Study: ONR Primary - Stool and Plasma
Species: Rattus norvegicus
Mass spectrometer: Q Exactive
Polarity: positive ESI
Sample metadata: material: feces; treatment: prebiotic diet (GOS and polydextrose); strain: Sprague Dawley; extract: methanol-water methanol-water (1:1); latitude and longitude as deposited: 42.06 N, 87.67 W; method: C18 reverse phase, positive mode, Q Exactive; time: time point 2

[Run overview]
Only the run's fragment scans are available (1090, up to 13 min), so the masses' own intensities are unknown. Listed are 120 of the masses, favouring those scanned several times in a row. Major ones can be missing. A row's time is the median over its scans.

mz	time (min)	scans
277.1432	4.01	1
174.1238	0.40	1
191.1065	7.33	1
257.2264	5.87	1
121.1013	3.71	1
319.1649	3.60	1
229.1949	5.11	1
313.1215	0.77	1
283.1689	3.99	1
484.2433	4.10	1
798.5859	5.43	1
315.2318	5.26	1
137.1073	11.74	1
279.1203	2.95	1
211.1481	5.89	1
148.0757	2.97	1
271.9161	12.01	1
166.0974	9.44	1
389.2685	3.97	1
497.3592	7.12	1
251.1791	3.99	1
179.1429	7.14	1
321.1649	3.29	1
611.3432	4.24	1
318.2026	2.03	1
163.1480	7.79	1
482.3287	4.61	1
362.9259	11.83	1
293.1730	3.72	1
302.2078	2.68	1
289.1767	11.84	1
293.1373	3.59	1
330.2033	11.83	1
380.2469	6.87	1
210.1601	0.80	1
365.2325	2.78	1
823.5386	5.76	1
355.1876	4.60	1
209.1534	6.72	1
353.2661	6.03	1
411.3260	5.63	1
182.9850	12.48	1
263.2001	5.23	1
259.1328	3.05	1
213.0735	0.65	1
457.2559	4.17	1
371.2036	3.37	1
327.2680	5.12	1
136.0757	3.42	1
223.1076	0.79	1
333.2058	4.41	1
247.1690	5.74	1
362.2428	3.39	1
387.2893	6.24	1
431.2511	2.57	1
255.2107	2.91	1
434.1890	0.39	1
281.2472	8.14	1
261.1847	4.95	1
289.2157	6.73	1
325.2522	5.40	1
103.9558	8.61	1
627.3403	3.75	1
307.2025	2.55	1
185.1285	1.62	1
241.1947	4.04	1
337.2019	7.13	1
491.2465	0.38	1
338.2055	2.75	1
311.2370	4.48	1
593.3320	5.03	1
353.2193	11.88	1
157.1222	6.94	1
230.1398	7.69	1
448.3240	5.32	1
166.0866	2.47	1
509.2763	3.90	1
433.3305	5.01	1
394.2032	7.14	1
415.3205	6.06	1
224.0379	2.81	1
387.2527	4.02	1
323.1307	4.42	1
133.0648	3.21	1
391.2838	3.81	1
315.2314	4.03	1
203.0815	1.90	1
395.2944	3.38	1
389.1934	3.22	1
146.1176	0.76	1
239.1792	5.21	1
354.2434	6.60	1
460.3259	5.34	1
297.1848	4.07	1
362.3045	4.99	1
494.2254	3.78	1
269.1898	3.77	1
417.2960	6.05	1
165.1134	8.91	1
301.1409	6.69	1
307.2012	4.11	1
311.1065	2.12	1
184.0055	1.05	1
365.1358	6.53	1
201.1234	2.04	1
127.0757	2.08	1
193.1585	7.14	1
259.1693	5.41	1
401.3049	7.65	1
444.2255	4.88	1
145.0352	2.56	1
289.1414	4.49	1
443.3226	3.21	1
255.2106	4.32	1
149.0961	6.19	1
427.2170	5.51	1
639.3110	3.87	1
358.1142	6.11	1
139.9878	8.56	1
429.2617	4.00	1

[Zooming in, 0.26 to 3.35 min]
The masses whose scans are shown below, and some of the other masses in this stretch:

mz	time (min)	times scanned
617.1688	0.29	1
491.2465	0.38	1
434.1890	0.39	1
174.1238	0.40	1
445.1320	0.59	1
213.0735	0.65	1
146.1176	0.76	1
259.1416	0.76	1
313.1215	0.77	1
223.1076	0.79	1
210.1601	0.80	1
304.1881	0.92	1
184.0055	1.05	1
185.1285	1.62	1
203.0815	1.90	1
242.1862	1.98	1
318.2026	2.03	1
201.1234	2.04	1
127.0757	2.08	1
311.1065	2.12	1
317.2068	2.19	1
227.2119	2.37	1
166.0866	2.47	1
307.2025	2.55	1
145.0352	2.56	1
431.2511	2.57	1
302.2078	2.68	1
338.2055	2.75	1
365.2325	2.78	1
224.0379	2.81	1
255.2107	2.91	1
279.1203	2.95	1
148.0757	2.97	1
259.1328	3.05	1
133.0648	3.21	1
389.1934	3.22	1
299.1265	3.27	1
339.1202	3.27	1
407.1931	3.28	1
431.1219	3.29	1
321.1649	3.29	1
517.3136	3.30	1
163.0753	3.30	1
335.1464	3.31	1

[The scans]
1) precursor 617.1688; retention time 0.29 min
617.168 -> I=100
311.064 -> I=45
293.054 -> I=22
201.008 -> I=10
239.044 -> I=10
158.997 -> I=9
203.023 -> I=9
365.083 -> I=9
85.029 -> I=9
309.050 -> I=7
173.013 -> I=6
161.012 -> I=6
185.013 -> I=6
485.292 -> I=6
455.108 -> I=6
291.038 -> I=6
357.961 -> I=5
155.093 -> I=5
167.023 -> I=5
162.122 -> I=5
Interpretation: By mass alone: 155.093 C6H11N4O+, 85.029 C4H5O2+. No confident formula. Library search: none.

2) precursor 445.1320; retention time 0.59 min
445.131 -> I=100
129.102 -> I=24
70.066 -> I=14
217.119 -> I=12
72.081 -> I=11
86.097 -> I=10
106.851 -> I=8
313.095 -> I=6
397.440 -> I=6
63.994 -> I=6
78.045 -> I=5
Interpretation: By mass alone: 129.102 C6H13N2O+, 86.097 C5H12N+, 72.081 C4H10N+. Commonly read as 86.097 (leucine or isoleucine immonium), though other structures fit. No confident formula. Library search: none.

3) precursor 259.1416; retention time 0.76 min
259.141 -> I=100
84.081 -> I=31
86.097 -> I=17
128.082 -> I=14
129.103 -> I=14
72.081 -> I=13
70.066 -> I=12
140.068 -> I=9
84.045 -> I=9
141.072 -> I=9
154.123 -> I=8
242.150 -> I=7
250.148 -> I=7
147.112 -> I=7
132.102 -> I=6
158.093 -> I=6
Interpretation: Ion C13H20N2NaO2+, likely [M+Na]+ of C13H20N2O2; structure open. Another ion of the same compound would help confirm this. (p = 0.91).
Fragment ions: 70.066 C4H8N+ (C9H12NNaO2 lost); 72.081 C4H10N+ (C9H10NNaO2 lost); 84.045 C4H6NO+ (C9H14NNaO lost); 84.081 C5H10N+ (C8H10NNaO2 lost); 86.097 C5H12N+ (C8H8NNaO2 lost); 129.103 C6H13N2O+ (C7H7NaO lost); 132.102 C6H14NO2+ (C7H6NNa lost); 140.068 C5H11NNaO2+ (C8H9N lost); 147.112 C6H15N2O2+ (C7H5Na lost); 154.123 C9H16NO+ (C4H4NNaO lost); 259.141 precursor

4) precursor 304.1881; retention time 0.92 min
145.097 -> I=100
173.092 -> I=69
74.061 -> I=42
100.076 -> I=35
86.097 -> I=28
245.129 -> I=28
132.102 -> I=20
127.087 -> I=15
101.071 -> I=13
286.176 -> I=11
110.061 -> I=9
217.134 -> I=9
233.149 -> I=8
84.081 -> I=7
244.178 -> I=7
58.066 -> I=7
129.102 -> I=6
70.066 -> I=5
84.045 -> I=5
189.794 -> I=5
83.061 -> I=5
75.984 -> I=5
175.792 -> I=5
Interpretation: Ion C13H26N3O5+, likely [M+H]+ of C13H25N3O5; structure open. (p = 0.98). Class: Polypeptides.
Candidates for C13H25N3O5 [M+H]+, with the chance of each: Ala-Thr-Leu, CC(C)CC(NC(=O)C(NC(=O)C(C)N)C(C)O)C(=O)O (0.11); Thr-Ala-Leu, CC(C)CC(NC(=O)C(C)NC(=O)C(N)C(C)O)C(=O)O (0.06); Ala-Thr-Ile, CCC(C)C(NC(=O)C(NC(=O)C(C)N)C(C)O)C(=O)O (0.04); not listed (0.79)
Fragment ions: 58.066 C3H8N+; 70.066 C4H8N+; 74.061 C3H8NO+; 83.061 C4H7N2+; 84.045 C4H6NO+; 84.081 C5H10N+; 86.097 C5H12N+; 100.076 C5H10NO+; 101.071 C4H9N2O+; 110.061 C6H8NO+ (C7H18N2O4 lost); 127.087 C6H11N2O+ (C7H15NO4 lost); 129.102 C6H13N2O+ (C7H13NO4 lost); 132.102 C6H14NO2+ (C7H12N2O3 lost); 145.097 C6H13N2O2+ (C7H13NO3 lost); 173.092 C7H13N2O3+ (C6H13NO2 lost); 286.176 C13H24N3O4+ (H2O lost)

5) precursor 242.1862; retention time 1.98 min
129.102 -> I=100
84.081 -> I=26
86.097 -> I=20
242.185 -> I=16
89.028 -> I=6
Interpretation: Ion formula C12H24N3O2+; adduct and structure open. (p = 0.98).
Candidates, with the chance of each: isoleucyl-lysine, CCC(C)C(N)C(=O)NC(CCCCN)C(=O)O as [M+H-H2O]+ (0.09); 3-(4-aminobutyl)-6-(2-methylpropyl)piperazine-2,5-dione, CC(C)CC1NC(=O)C(CCCCN)NC1=O as [M+H]+ (0.08); not listed (0.83)
Fragment ions: 84.081 C5H10N+ (C7H14N2O2 lost); 86.097 C5H12N+ (C7H12N2O2 lost); 129.102 C6H13N2O+ (C6H11NO lost); 242.185 precursor

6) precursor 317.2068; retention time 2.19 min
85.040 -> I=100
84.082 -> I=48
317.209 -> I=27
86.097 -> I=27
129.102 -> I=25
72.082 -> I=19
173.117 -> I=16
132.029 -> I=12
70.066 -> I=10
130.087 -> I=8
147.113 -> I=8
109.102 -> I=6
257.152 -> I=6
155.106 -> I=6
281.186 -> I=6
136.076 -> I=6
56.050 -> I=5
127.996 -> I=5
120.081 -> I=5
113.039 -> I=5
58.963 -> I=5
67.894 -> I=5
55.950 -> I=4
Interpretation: Ion C15H29N2O5+, likely [M+H]+ of C15H28N2O5; structure open. (p = 0.92).
Candidates for C15H28N2O5 [M+H]+, with the chance of each: 9-[[(1S)-5-amino-1-carboxypentyl]amino]-9-oxononanoic acid, NCCCCC(NC(=O)CCCCCCCC(=O)O)C(=O)O (in silico) (0.13); 9-[[(5S)-5-amino-5-carboxypentyl]amino]-9-oxononanoic acid, NC(CCCCNC(=O)CCCCCCCC(=O)O)C(=O)O (0.08); not listed (0.79)
Fragment ions: 56.050 C3H6N+; 70.066 C4H8N+; 72.082 C4H10N+; 84.082 C5H10N+; 85.040 C3H5N2O+; 86.097 C5H12N+; 109.102 C8H13+; 113.039 C9H5+; 120.081 C8H10N+; 129.102 C6H13N2O+ (C9H16O4 lost); 130.087 C6H12NO2+ (C9H17NO3 lost); 132.029 C4H6NO4+ (C11H23NO lost); 136.076 C8H10NO+; 147.113 C6H15N2O2+ (C9H14O3 lost); 155.106 C9H15O2+ (C6H14N2O3 lost); 173.117 C9H17O3+ (C6H12N2O2 lost); 281.186 C15H25N2O3+ (2 H2O lost); 317.209 precursor

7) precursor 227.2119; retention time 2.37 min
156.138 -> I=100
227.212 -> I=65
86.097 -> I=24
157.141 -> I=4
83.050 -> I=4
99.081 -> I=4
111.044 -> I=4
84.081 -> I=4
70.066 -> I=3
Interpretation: Ion formula C13H27N2O+; adduct and structure open. (p = 0.99).
Fragment ions: 86.097 C5H12N+ (C8H15NO lost); 156.138 C9H18NO+ (C4H9N lost); 227.212 precursor

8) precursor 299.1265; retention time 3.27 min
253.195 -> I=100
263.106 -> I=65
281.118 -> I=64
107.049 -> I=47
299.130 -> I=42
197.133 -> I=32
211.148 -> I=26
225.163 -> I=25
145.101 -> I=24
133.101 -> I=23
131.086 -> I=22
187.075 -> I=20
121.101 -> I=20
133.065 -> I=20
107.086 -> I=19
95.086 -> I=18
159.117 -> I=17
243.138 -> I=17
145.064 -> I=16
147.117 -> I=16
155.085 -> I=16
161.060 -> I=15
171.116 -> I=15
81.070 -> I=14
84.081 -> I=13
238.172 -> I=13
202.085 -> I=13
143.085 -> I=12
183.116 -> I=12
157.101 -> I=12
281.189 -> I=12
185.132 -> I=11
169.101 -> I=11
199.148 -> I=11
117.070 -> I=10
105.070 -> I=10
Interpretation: Losses from the precursor: H2O to 281.118, 2 H2O to 263.106. By mass alone: 159.117 C12H15+, 157.101 C12H13+, 147.117 C11H15+, 145.101 C11H13+, 143.085 C11H11+, 133.101 C10H13+, 131.086 C10H11+, 121.101 C9H13+, 117.070 C9H9+, 107.086 C8H11+, 107.049 C7H7O+, 105.070 C8H9+, 95.086 C7H11+, 84.081 C5H10N+, 81.070 C6H9+. No confident formula. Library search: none.

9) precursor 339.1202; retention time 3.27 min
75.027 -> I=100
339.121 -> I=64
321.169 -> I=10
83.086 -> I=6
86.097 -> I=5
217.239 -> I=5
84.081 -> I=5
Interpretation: Ion formula C18H20NaO5+; adduct and structure open. Another ion of the same compound would help confirm this.

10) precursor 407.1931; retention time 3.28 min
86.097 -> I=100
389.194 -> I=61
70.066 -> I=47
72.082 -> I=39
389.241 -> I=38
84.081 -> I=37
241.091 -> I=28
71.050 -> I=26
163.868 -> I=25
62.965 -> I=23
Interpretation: By mass alone: 86.097 C5H12N+, 84.081 C5H10N+, 70.066 C4H8N+. Commonly read as 86.097 (leucine or isoleucine immonium), 84.081 (lysine or pipecolate immonium), 70.066 (proline immonium), though other structures fit. No confident formula. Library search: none.

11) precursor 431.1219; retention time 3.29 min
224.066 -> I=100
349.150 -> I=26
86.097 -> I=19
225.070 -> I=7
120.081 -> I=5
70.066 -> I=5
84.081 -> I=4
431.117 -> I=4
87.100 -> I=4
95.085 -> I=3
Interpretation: By mass alone: 120.081 C8H10N+, 86.097 C5H12N+. Commonly read as 86.097 (leucine or isoleucine immonium), though other structures fit. No confident formula. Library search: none.

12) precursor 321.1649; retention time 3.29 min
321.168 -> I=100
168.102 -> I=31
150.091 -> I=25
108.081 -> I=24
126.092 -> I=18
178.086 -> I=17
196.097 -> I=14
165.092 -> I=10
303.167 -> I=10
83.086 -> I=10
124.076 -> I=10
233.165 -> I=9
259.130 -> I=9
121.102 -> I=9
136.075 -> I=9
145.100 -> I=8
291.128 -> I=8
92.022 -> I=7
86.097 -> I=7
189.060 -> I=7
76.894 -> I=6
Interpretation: By mass alone: 165.092 C10H13O2+, 150.091 C9H12NO+, 126.092 C7H12NO+, 124.076 C7H10NO+, 121.102 C9H13+, 108.081 C7H10N+, 86.097 C5H12N+, 83.086 C6H11+. Commonly read as 86.097 (leucine or isoleucine immonium), though other structures fit. Formula candidates: C13H25N2O7+, score 0.17. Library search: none.

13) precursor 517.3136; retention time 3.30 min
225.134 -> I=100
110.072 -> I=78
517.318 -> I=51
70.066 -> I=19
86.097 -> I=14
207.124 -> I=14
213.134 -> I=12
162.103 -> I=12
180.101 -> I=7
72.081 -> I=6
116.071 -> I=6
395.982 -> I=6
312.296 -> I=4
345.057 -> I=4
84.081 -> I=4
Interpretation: By mass alone: 162.103 C9H12N3+, 116.071 C5H10NO2+, 110.072 C5H8N3+, 86.097 C5H12N+, 72.081 C4H10N+, 70.066 C4H8N+. Commonly read as 110.072 (histidine immonium), 70.066 (proline immonium), though other structures fit. No confident formula. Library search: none.

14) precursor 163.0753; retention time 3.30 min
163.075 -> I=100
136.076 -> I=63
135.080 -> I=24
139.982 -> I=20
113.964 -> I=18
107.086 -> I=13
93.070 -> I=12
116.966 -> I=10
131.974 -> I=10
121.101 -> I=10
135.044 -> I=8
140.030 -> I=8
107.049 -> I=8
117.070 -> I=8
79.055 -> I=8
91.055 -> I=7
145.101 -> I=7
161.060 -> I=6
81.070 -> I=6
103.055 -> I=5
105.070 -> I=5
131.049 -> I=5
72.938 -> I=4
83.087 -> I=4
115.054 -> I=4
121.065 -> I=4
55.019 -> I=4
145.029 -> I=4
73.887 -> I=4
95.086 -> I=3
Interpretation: Ion formula C10H11O2+; adduct and structure open.

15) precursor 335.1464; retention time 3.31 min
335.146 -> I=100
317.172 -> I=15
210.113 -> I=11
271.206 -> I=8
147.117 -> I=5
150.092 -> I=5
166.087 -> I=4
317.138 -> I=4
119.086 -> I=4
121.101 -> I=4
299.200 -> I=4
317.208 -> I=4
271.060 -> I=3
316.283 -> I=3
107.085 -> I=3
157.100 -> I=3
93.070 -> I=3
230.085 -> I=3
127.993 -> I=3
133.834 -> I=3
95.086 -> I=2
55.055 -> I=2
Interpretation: Tentative composition C16H24NaO6+. Another ion of the same compound would help confirm this.

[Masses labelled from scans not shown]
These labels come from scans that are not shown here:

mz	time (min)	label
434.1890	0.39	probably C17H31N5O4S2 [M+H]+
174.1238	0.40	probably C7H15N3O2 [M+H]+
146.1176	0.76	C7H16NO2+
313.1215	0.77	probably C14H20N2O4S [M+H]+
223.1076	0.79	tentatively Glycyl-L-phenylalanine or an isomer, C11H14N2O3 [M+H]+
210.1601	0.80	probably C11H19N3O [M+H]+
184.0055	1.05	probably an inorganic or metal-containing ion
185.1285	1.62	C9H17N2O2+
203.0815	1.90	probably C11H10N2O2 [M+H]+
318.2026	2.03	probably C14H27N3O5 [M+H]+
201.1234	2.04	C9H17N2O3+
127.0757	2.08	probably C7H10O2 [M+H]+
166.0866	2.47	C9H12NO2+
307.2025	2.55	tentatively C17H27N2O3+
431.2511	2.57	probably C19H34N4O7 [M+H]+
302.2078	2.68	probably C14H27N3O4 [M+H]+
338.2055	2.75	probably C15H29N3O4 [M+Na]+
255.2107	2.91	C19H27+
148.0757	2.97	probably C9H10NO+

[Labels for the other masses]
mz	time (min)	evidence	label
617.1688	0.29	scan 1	unassigned
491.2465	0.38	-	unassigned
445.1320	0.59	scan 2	unassigned
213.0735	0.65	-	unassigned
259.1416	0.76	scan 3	probably C13H20N2O2 [M+Na]+
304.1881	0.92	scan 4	probably C13H25N3O5 [M+H]+
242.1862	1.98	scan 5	C12H24N3O2+
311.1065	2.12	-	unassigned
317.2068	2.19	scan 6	probably C15H28N2O5 [M+H]+
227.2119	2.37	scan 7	C13H27N2O+
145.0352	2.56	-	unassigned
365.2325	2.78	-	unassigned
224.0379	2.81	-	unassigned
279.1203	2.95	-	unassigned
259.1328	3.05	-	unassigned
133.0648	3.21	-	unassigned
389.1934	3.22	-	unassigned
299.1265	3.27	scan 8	unassigned
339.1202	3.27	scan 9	probably C18H20NaO5+
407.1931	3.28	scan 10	unassigned
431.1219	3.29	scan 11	unassigned
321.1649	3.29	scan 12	unassigned
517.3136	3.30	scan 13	unassigned
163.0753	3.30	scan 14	probably C10H11O2+
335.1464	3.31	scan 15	tentatively C16H24NaO6+